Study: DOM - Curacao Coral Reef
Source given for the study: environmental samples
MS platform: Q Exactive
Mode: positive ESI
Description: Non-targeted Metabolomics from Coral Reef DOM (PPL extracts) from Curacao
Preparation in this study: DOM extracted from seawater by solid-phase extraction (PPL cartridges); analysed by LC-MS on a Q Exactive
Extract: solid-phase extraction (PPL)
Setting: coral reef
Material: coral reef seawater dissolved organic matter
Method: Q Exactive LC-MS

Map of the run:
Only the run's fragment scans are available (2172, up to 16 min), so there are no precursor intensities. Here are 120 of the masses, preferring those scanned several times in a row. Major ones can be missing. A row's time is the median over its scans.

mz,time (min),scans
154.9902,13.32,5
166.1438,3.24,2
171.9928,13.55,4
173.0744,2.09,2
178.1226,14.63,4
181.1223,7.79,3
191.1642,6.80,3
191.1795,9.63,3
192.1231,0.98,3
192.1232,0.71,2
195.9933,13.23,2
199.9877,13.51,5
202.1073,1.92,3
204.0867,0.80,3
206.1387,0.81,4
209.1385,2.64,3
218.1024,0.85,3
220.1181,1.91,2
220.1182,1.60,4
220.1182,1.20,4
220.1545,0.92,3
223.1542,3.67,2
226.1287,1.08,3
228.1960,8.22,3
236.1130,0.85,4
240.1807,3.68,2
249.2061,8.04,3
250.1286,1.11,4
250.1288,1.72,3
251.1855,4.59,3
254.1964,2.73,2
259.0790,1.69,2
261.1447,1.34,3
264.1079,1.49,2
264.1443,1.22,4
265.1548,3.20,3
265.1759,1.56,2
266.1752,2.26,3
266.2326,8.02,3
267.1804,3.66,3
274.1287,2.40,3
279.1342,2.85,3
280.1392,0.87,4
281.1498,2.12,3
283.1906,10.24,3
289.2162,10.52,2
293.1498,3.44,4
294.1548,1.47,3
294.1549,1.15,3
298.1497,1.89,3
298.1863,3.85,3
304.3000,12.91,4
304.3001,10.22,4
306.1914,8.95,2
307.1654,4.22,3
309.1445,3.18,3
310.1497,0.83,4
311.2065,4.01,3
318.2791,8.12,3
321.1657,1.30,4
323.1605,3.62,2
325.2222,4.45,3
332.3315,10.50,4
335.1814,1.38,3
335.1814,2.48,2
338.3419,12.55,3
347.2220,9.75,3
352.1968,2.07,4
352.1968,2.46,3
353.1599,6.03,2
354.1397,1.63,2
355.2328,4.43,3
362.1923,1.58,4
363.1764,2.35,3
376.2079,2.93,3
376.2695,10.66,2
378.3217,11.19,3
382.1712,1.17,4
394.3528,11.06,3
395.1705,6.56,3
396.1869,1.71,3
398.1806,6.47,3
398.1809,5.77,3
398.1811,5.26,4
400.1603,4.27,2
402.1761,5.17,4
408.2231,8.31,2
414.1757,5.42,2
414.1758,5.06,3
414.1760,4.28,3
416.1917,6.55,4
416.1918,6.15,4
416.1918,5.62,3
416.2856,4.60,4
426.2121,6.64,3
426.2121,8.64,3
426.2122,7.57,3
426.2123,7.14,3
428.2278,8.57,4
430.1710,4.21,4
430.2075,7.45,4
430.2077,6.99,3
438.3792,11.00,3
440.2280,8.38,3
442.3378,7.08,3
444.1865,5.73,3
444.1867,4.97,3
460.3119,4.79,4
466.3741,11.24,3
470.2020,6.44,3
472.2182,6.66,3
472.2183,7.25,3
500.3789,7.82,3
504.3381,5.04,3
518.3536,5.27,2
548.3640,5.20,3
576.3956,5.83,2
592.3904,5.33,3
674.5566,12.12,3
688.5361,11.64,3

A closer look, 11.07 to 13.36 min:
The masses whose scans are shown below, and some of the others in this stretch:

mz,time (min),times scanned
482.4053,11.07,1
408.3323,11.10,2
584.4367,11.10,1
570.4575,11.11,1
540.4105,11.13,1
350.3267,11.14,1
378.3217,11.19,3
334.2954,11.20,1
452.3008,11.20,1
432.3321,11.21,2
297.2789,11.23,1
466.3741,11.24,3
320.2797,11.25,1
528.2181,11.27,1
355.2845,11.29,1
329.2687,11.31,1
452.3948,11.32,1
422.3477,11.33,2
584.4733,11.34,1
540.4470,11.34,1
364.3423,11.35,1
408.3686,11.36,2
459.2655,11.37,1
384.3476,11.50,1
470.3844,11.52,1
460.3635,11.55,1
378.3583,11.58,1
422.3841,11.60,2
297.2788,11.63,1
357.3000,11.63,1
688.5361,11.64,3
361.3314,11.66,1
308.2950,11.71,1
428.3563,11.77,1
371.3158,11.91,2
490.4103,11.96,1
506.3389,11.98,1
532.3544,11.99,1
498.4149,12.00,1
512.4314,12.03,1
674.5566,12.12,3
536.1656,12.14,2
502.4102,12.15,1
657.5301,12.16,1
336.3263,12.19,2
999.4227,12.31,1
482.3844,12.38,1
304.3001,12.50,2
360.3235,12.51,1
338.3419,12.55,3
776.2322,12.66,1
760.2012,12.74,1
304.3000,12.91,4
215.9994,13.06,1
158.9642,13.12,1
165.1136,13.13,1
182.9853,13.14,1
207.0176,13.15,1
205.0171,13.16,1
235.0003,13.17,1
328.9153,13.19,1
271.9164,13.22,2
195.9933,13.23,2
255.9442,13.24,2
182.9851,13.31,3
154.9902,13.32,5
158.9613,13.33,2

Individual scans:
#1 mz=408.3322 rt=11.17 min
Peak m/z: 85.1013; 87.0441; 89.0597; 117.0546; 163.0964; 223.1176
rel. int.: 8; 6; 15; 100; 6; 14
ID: [M+NH4]+ of C21H42O6; probably methyl 2-[2-[2-(2-dodecoxyethoxy)ethoxy]ethoxy]acetate, CCCCCCCCCCCCOCCOCCOCCOCC(=O)OC or a near isomer. Likely class: Carboxylic acids and derivatives.
Peak formulas, by exact mass:
- 85.1013 C6H13+
- 87.0441 C4H7O2+
- 117.0546 C5H9O3+
- 163.0964 C7H15O4+
- 223.1176 C9H19O6+ (C12H27N lost)

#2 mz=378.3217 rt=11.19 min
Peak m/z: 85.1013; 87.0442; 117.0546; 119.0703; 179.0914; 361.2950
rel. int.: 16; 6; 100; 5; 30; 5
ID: Tentatively methyl 2-[2-(2-tridecoxyethoxy)ethoxy]acetate, CCCCCCCCCCCCCOCCOCCOCC(=O)OC or a related isomer (C20H40O5, [M+NH4]+).
Peak formulas, by exact mass:
- 85.1013 C6H13+
- 87.0442 C4H7O2+
- 117.0546 C5H9O3+
- 119.0703 C5H11O3+
- 179.0914 C7H15O5+ (C13H29N lost)
- 361.2950 C20H41O5+ (NH3 lost)

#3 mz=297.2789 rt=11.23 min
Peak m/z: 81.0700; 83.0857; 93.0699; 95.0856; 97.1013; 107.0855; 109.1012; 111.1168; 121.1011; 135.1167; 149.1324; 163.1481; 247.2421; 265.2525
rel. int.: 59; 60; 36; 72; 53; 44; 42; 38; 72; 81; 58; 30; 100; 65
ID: Likely formula C19H36O2 ([M+H]+, ion C19H37O2+). Likely class: Fatty Acyls.
Peak formulas, by exact mass:
- 81.0700 C6H9+
- 83.0857 C6H11+
- 93.0699 C7H9+
- 95.0856 C7H11+
- 97.1013 C7H13+
- 107.0855 C8H11+
- 109.1012 C8H13+ (C11H24O2 lost)
- 111.1168 C8H15+ (C11H22O2 lost)
- 121.1011 C9H13+
- 135.1167 C10H15+
- 149.1324 C11H17+
- 163.1481 C12H19+
- 247.2421 C18H31+
- 265.2525 C18H33O+ (CH4O lost)

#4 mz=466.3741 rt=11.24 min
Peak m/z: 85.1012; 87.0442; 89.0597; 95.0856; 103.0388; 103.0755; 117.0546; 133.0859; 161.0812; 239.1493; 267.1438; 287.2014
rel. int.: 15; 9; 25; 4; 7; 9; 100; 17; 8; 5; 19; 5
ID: Tentatively CCCCCCCCCCCCCOCCOCCOCCOCCOCC(=O)OC or a related isomer (C24H48O7, [M+NH4]+).
Peak formulas, by exact mass:
- 85.1012 C6H13+
- 87.0442 C4H7O2+
- 95.0856 C7H11+
- 103.0388 C4H7O3+
- 103.0755 C5H11O2+
- 117.0546 C5H9O3+
- 161.0812 C7H13O4+
- 239.1493 C10H23O6+
- 267.1438 C11H23O7+ (C13H29N lost)
Chance of each structure for C24H48O7 [M+NH4]+:
- CCCCCCCCCCCCCOCCOCCOCCOCCOCC(=O)OC 0.29
- other 0.71

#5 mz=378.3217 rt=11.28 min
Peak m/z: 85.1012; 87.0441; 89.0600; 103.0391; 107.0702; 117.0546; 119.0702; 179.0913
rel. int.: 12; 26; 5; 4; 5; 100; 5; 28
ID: Tentatively methyl 2-[2-(2-tridecoxyethoxy)ethoxy]acetate, CCCCCCCCCCCCCOCCOCCOCC(=O)OC or a related isomer (C20H40O5, [M+NH4]+).
Peak formulas, by exact mass:
- 85.1012 C6H13+
- 87.0441 C4H7O2+
- 103.0391 C4H7O3+
- 107.0702 C4H11O3+
- 117.0546 C5H9O3+
- 119.0702 C5H11O3+
- 179.0913 C7H15O5+ (C13H29N lost)

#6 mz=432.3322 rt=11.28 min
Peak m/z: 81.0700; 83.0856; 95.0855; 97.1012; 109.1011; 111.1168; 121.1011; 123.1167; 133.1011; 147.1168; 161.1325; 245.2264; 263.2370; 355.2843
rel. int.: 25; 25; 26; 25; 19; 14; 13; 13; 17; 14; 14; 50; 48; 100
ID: Tentatively methyl 9,10-diacetyloxyoctadecanoate, CCCCCCCCC(OC(C)=O)C(CCCCCCCC(=O)OC)OC(C)=O or a related isomer (C23H42O6, [M+NH4]+). Likely class: Fatty Acyls.
Peak formulas, by exact mass:
- 81.0700 C6H9+
- 83.0856 C6H11+
- 95.0855 C7H11+
- 97.1012 C7H13+
- 109.1011 C8H13+
- 111.1168 C8H15+
- 121.1011 C9H13+
- 123.1167 C9H15+
- 133.1011 C10H13+
- 147.1168 C11H15+
- 161.1325 C12H17+
- 355.2843 C21H39O4+ (C2H7NO2 lost)
Chance of each structure for C23H42O6 [M+NH4]+:
- methyl 9,10-diacetyloxyoctadecanoate, CCCCCCCCC(OC(C)=O)C(CCCCCCCC(=O)OC)OC(C)=O 0.37
- methyl 9,13-diacetyloxyoctadecanoate, CCCCCC(CCCC(CCCCCCCC(=O)OC)OC(C)=O)OC(C)=O 0.04
- other 0.59

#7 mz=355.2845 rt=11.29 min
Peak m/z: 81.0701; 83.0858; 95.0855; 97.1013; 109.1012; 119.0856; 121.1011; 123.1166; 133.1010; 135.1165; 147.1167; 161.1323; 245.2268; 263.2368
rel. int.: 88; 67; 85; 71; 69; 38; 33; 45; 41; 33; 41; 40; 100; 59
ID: The ion is C21H39O4+.
Peak formulas, by exact mass:
- 81.0701 C6H9+
- 83.0858 C6H11+
- 95.0855 C7H11+
- 97.1013 C7H13+
- 109.1012 C8H13+
- 119.0856 C9H11+
- 121.1011 C9H13+
- 123.1166 C9H15+
- 133.1010 C10H13+
- 135.1165 C10H15+
- 147.1167 C11H15+
- 161.1323 C12H17+
- 245.2268 C18H29+
- 263.2368 C18H31O+ (C3H8O3 lost)

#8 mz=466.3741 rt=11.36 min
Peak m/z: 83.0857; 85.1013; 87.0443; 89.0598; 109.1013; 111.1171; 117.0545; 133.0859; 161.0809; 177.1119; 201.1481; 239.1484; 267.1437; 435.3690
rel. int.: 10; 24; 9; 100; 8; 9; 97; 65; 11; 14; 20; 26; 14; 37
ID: Likely formula C24H48O7 ([M+NH4]+, ion C24H52NO7+). Likely class: Carboxylic acids and derivatives.
Peak formulas, by exact mass:
- 83.0857 C6H11+
- 85.1013 C6H13+
- 87.0443 C4H7O2+
- 109.1013 C8H13+
- 111.1171 C8H15+
- 117.0545 C5H9O3+
- 161.0809 C7H13O4+
- 201.1481 C11H21O3+
- 239.1484 C10H23O6+
- 267.1437 C11H23O7+ (C13H29N lost)
Chance of each structure for C24H48O7 [M+NH4]+:
- CCCCCCCCCCCCCOCCOCCOCCOCCOCC(=O)OC 0.13
- other 0.87

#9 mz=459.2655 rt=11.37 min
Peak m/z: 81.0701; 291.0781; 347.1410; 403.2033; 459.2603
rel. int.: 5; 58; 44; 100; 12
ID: Ion formula probably C27H40O4P+.
Peak formulas, by exact mass:
- 81.0701 C6H9+
- 291.0781 C15H16O4P+ (C12H24 lost)
- 347.1410 C19H24O4P+ (C8H16 lost)
- 403.2033 C23H32O4P+ (C4H8 lost)
- 459.2603 C27H40O4P+ (precursor)

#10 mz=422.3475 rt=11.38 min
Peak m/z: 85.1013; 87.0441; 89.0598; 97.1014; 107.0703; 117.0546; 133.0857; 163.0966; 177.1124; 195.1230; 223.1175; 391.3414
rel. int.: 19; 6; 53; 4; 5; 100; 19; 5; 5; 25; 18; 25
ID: Tentatively methyl 2-[2-[2-(2-tridecoxyethoxy)ethoxy]ethoxy]acetate, CCCCCCCCCCCCCOCCOCCOCCOCC(=O)OC or a related isomer (C22H44O6, [M+NH4]+).
Peak formulas, by exact mass:
- 85.1013 C6H13+
- 87.0441 C4H7O2+
- 97.1014 C7H13+
- 107.0703 C4H11O3+
- 117.0546 C5H9O3+
- 163.0966 C7H15O4+
- 195.1230 C8H19O5+
- 223.1175 C9H19O6+ (C13H29N lost)

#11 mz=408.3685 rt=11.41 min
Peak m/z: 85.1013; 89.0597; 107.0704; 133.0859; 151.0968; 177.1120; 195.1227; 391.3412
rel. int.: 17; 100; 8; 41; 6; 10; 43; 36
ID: Tentatively 2-[2-[2-(2-tetradecoxyethoxy)ethoxy]ethoxy]ethanol, CCCCCCCCCCCCCCOCCOCCOCCOCCO or a related isomer (C22H46O5, [M+NH4]+). Likely class: Organooxygen compounds.
Peak formulas, by exact mass:
- 85.1013 C6H13+
- 107.0704 C4H11O3+
- 151.0968 C6H15O4+
- 195.1227 C8H19O5+
- 391.3412 C22H47O5+ (NH3 lost)

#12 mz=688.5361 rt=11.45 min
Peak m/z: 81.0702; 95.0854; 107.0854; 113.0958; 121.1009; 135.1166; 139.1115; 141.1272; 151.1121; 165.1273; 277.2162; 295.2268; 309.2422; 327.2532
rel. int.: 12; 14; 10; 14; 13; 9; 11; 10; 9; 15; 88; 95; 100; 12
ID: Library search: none. Formula candidates: C38H74NO9+, score 0.84. The first would be C38H73NO9 as [M+H]+. Under C38H74NO9+: fragments: 327.2532 C19H35O4+, 309.2422 C19H33O3+, 295.2268 C18H31O3+, 277.2162 C18H29O2+, 165.1273 C11H17O+, 151.1121 C10H15O+, 141.1272 C9H17O+, 139.1115 C9H15O+, 135.1166 C10H15+, 121.1009 C9H13+, 113.0958 C7H13O+, 107.0854 C8H11+, 95.0854 C7H11+, 81.0702 C6H9+.

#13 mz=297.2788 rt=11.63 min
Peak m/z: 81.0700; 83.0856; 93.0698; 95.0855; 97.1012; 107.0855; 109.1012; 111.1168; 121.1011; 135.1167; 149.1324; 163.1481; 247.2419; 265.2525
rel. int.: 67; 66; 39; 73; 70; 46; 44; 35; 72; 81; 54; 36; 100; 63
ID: The ion is C19H37O2+. Likely class: Fatty Acyls.
Peak formulas, by exact mass:
- 81.0700 C6H9+
- 83.0856 C6H11+
- 93.0698 C7H9+
- 95.0855 C7H11+
- 97.1012 C7H13+
- 107.0855 C8H11+
- 109.1012 C8H13+ (C11H24O2 lost)
- 111.1168 C8H15+ (C11H22O2 lost)
- 121.1011 C9H13+
- 135.1167 C10H15+
- 149.1324 C11H17+
- 163.1481 C12H19+
- 247.2419 C18H31+
- 265.2525 C18H33O+ (CH4O lost)

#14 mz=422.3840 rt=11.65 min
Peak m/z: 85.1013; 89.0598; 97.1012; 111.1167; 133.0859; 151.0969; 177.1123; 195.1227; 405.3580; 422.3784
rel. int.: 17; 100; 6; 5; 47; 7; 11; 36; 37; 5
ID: Tentatively 2-[2-[2-(2-pentadecoxyethoxy)ethoxy]ethoxy]ethanol, CCCCCCCCCCCCCCCOCCOCCOCCOCCO or a related isomer (C23H48O5, [M+NH4]+). Likely class: Organooxygen compounds.
Peak formulas, by exact mass:
- 85.1013 C6H13+
- 97.1012 C7H13+
- 111.1167 C8H15+
- 151.0969 C6H15O4+
- 195.1227 C8H19O5+
- 405.3580 C23H49O5+ (NH3 lost)

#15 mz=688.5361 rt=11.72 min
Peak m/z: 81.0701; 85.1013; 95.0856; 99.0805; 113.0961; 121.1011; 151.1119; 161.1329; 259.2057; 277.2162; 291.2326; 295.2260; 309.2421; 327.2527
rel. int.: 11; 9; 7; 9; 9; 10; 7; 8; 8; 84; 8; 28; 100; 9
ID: Likely formula C38H70O9 ([M+NH4]+, ion C38H74NO9+). A better scan would help confirm this.
Peak formulas, by exact mass:
- 81.0701 C6H9+
- 85.1013 C6H13+
- 95.0856 C7H11+
- 99.0805 C6H11O+
- 113.0961 C7H13O+
- 121.1011 C9H13+
- 151.1119 C10H15O+
- 161.1329 C12H17+
- 259.2057 C18H27O+
- 277.2162 C18H29O2+
- 291.2326 C19H31O2+
- 295.2260 C18H31O3+
- 309.2421 C19H33O3+
- 327.2527 C19H35O4+
Chance of each structure for C38H70O9 [M+NH4]+:
- CCCCCCCCOCCOCCOCCOCCOCCOCCOCCOCCOc1ccc(CCCCCCCC)cc1 0.06
- CC(C)(C)CC(C)(C)c1ccc(OCCOCCOCCOCCOCCOCCOCCOCCO)c(C(C)(C)CC(C)(C)C)c1 (in silico) 0.04
- other 0.90

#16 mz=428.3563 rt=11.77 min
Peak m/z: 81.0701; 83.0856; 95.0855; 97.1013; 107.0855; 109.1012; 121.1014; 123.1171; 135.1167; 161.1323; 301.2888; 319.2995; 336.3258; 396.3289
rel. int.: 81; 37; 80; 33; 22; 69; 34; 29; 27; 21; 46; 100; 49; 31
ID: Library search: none. Formula candidates: C25H50NO2S+, score 0.22. Neutral losses: CH4O to 396.3289. Small ions: 161.1323 C12H17+, 135.1167 C10H15+, 123.1171 C9H15+, 121.1014 C9H13+, 109.1012 C8H13+, 107.0855 C8H11+, 97.1013 C7H13+, 95.0855 C7H11+, 83.0856 C6H11+, 81.0701 C6H9+.

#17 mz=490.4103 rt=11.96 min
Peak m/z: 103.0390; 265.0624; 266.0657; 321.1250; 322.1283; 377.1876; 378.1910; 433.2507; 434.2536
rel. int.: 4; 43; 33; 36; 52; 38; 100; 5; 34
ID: The ion is C27H56NO6+. A better scan would help confirm this. Much of the strong signal is not assigned to this ion.

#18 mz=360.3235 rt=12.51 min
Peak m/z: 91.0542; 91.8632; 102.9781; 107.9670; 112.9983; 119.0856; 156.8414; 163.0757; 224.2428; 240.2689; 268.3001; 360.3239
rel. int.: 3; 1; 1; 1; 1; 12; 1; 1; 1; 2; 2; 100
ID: Tentatively the lipid FA 22:1 amide (C22H43NO, [M+Na]+). Another ion of the same compound would help confirm this.
Peak formulas, by exact mass:
- 91.0542 C7H7+
- 119.0856 C9H11+
- 240.2689 C16H34N+ (C6H9NaO lost)
- 268.3001 C18H38N+ (C4H5NaO lost)
- 360.3239 C22H43NNaO+ (precursor)

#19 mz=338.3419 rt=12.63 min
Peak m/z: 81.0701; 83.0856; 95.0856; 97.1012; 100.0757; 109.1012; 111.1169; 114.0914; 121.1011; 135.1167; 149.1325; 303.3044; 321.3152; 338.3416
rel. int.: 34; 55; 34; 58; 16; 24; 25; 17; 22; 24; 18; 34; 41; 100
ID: Elutes with scan 18, and together they fit one molecule, C22H43NO, as [M+Na]+ there and [M+H]+ here. That would make the ion C22H44NO+.
Peak formulas, by exact mass:
- 81.0701 C6H9+
- 83.0856 C6H11+
- 95.0856 C7H11+
- 97.1012 C7H13+
- 100.0757 C5H10NO+
- 109.1012 C8H13+
- 111.1169 C8H15+
- 114.0914 C6H12NO+
- 121.1011 C9H13+
- 135.1167 C10H15+
- 149.1325 C11H17+
- 303.3044 C22H39+ (H2O + NH3 lost)
- 321.3152 C22H41O+ (NH3 lost)
- 338.3416 C22H44NO+ (precursor)

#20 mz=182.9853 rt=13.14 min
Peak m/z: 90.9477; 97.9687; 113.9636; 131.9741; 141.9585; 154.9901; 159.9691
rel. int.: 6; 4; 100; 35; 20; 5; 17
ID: Likely inorganic or metal-containing ion.

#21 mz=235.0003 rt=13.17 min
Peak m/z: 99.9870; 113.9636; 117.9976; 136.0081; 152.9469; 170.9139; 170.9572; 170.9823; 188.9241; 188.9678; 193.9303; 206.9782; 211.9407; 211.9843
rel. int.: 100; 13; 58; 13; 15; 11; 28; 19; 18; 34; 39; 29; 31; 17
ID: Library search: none. Formula: undetermined.

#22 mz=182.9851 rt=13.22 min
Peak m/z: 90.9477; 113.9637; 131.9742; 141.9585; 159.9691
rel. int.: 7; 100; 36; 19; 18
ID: Likely inorganic or metal-containing ion.

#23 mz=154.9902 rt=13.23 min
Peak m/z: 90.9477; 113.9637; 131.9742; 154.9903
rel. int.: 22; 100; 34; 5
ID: Likely inorganic or metal-containing ion.

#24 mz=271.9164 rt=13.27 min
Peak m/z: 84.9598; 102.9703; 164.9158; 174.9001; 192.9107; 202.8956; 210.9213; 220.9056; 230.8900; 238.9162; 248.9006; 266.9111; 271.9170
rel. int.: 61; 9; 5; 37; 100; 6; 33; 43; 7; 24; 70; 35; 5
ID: Likely inorganic or metal-containing ion.

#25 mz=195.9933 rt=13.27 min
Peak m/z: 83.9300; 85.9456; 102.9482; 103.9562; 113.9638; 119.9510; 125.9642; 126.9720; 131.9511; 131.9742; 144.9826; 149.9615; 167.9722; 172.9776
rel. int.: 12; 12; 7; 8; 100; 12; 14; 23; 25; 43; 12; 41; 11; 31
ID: Likely inorganic or metal-containing ion.

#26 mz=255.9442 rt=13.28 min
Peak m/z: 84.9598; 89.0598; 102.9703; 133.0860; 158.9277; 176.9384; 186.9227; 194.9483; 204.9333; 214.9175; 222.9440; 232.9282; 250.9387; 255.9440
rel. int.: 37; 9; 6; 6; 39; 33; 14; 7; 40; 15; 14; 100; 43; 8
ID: Likely inorganic or metal-containing ion.

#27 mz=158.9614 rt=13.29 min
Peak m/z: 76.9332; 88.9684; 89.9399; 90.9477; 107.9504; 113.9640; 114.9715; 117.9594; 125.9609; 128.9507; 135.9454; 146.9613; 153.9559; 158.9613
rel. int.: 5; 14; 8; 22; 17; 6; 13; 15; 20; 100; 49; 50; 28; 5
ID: Likely salt cluster ion.

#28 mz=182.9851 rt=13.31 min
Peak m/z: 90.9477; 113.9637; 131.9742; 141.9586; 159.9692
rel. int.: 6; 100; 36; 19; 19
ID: Likely inorganic or metal-containing ion.

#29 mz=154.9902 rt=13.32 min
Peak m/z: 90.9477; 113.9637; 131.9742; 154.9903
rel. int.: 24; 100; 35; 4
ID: Likely inorganic or metal-containing ion.

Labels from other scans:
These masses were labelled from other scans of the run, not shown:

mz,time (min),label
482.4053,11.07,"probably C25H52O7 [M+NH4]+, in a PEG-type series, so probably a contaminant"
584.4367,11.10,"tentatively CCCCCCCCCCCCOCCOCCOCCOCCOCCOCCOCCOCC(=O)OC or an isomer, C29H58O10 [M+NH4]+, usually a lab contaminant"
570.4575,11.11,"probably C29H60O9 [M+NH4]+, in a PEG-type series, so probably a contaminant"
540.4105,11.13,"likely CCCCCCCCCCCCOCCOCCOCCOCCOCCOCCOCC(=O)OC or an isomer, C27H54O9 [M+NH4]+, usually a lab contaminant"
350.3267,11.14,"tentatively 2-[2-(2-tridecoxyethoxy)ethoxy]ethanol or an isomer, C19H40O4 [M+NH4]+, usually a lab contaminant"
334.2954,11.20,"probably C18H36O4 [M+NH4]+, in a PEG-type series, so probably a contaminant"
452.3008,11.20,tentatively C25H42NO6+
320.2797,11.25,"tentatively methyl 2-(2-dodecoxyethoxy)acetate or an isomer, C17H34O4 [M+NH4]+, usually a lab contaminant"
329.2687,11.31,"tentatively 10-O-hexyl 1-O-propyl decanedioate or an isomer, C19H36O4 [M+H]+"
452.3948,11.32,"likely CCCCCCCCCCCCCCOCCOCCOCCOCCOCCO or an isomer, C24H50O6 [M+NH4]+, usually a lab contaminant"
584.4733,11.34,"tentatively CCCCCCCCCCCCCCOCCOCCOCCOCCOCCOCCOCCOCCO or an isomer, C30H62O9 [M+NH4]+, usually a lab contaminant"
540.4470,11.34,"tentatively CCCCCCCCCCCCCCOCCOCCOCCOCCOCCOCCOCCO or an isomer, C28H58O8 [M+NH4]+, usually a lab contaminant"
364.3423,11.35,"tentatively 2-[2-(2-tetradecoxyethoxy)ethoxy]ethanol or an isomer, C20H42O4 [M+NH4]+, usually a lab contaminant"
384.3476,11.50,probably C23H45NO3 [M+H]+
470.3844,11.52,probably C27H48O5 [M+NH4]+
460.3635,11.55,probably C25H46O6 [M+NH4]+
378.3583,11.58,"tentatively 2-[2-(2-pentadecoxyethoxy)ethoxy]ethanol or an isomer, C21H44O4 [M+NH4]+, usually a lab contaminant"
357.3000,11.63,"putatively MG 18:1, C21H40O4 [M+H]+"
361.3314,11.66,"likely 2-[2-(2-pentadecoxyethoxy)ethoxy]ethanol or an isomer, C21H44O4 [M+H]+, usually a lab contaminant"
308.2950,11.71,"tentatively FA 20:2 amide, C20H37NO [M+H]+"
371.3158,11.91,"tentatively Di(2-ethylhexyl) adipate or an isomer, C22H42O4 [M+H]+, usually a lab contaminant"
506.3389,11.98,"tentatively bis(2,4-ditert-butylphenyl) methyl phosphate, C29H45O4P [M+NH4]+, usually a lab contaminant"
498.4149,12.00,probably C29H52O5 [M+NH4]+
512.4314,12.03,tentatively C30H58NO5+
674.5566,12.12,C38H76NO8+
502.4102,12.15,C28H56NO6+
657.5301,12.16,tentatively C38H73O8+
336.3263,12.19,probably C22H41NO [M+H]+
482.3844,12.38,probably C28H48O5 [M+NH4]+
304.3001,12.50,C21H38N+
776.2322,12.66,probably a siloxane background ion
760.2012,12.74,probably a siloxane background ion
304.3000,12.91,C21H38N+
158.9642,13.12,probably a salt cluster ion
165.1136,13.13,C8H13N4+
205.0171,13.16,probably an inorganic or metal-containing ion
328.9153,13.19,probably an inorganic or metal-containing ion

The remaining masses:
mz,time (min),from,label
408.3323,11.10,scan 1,"likely methyl 2-[2-[2-(2-dodecoxyethoxy)ethoxy]ethoxy]acetate or an isomer, C21H42O6 [M+NH4]+, usually a lab contaminant"
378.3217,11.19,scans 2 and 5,"tentatively methyl 2-[2-(2-tridecoxyethoxy)ethoxy]acetate or an isomer, C20H40O5 [M+NH4]+, usually a lab contaminant"
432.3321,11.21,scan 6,"tentatively methyl 9,10-diacetyloxyoctadecanoate or an isomer, C23H42O6 [M+NH4]+"
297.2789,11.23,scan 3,probably C19H36O2 [M+H]+
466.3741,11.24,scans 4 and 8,"tentatively CCCCCCCCCCCCCOCCOCCOCCOCCOCC(=O)OC or an isomer, C24H48O7 [M+NH4]+, usually a lab contaminant"
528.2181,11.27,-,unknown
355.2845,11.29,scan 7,C21H39O4+
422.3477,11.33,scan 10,"tentatively methyl 2-[2-[2-(2-tridecoxyethoxy)ethoxy]ethoxy]acetate or an isomer, C22H44O6 [M+NH4]+, usually a lab contaminant"
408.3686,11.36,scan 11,"tentatively 2-[2-[2-(2-tetradecoxyethoxy)ethoxy]ethoxy]ethanol or an isomer, C22H46O5 [M+NH4]+, usually a lab contaminant"
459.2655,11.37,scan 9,tentatively C27H40O4P+
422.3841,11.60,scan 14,"tentatively 2-[2-[2-(2-pentadecoxyethoxy)ethoxy]ethoxy]ethanol or an isomer, C23H48O5 [M+NH4]+, usually a lab contaminant"
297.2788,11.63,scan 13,C19H37O2+
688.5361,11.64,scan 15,probably C38H70O9 [M+NH4]+
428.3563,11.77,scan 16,unknown
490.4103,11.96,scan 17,probably C27H56NO6+ (the spectrum may be mixed)
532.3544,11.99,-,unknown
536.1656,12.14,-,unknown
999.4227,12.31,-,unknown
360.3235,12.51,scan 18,"tentatively FA 22:1 amide, C22H43NO [M+Na]+, usually a lab contaminant"
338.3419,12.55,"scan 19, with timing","probably [M+H]+ of the molecule that gives 360.3235 (tentatively FA 22:1 amide), usually a lab contaminant"
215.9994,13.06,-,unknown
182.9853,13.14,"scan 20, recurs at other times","probably an inorganic or metal-containing ion (perhaps background, or a peak's tail)"
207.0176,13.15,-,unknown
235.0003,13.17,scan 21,unknown
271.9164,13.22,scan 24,probably an inorganic or metal-containing ion
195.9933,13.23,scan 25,probably an inorganic or metal-containing ion
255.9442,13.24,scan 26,probably an inorganic or metal-containing ion
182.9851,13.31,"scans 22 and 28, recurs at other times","probably an inorganic or metal-containing ion (perhaps background, or a peak's tail)"
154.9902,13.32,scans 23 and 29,probably an inorganic or metal-containing ion
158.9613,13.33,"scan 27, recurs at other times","probably a salt cluster ion (perhaps background, or a peak's tail)"

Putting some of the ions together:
- At 12.51 min, 2 masses probably come from one molecule, tentatively FA 22:1 amide (C22H43NO), usually a lab contaminant: 360.3235 [M+Na]+ and 338.3419 [M+H]+.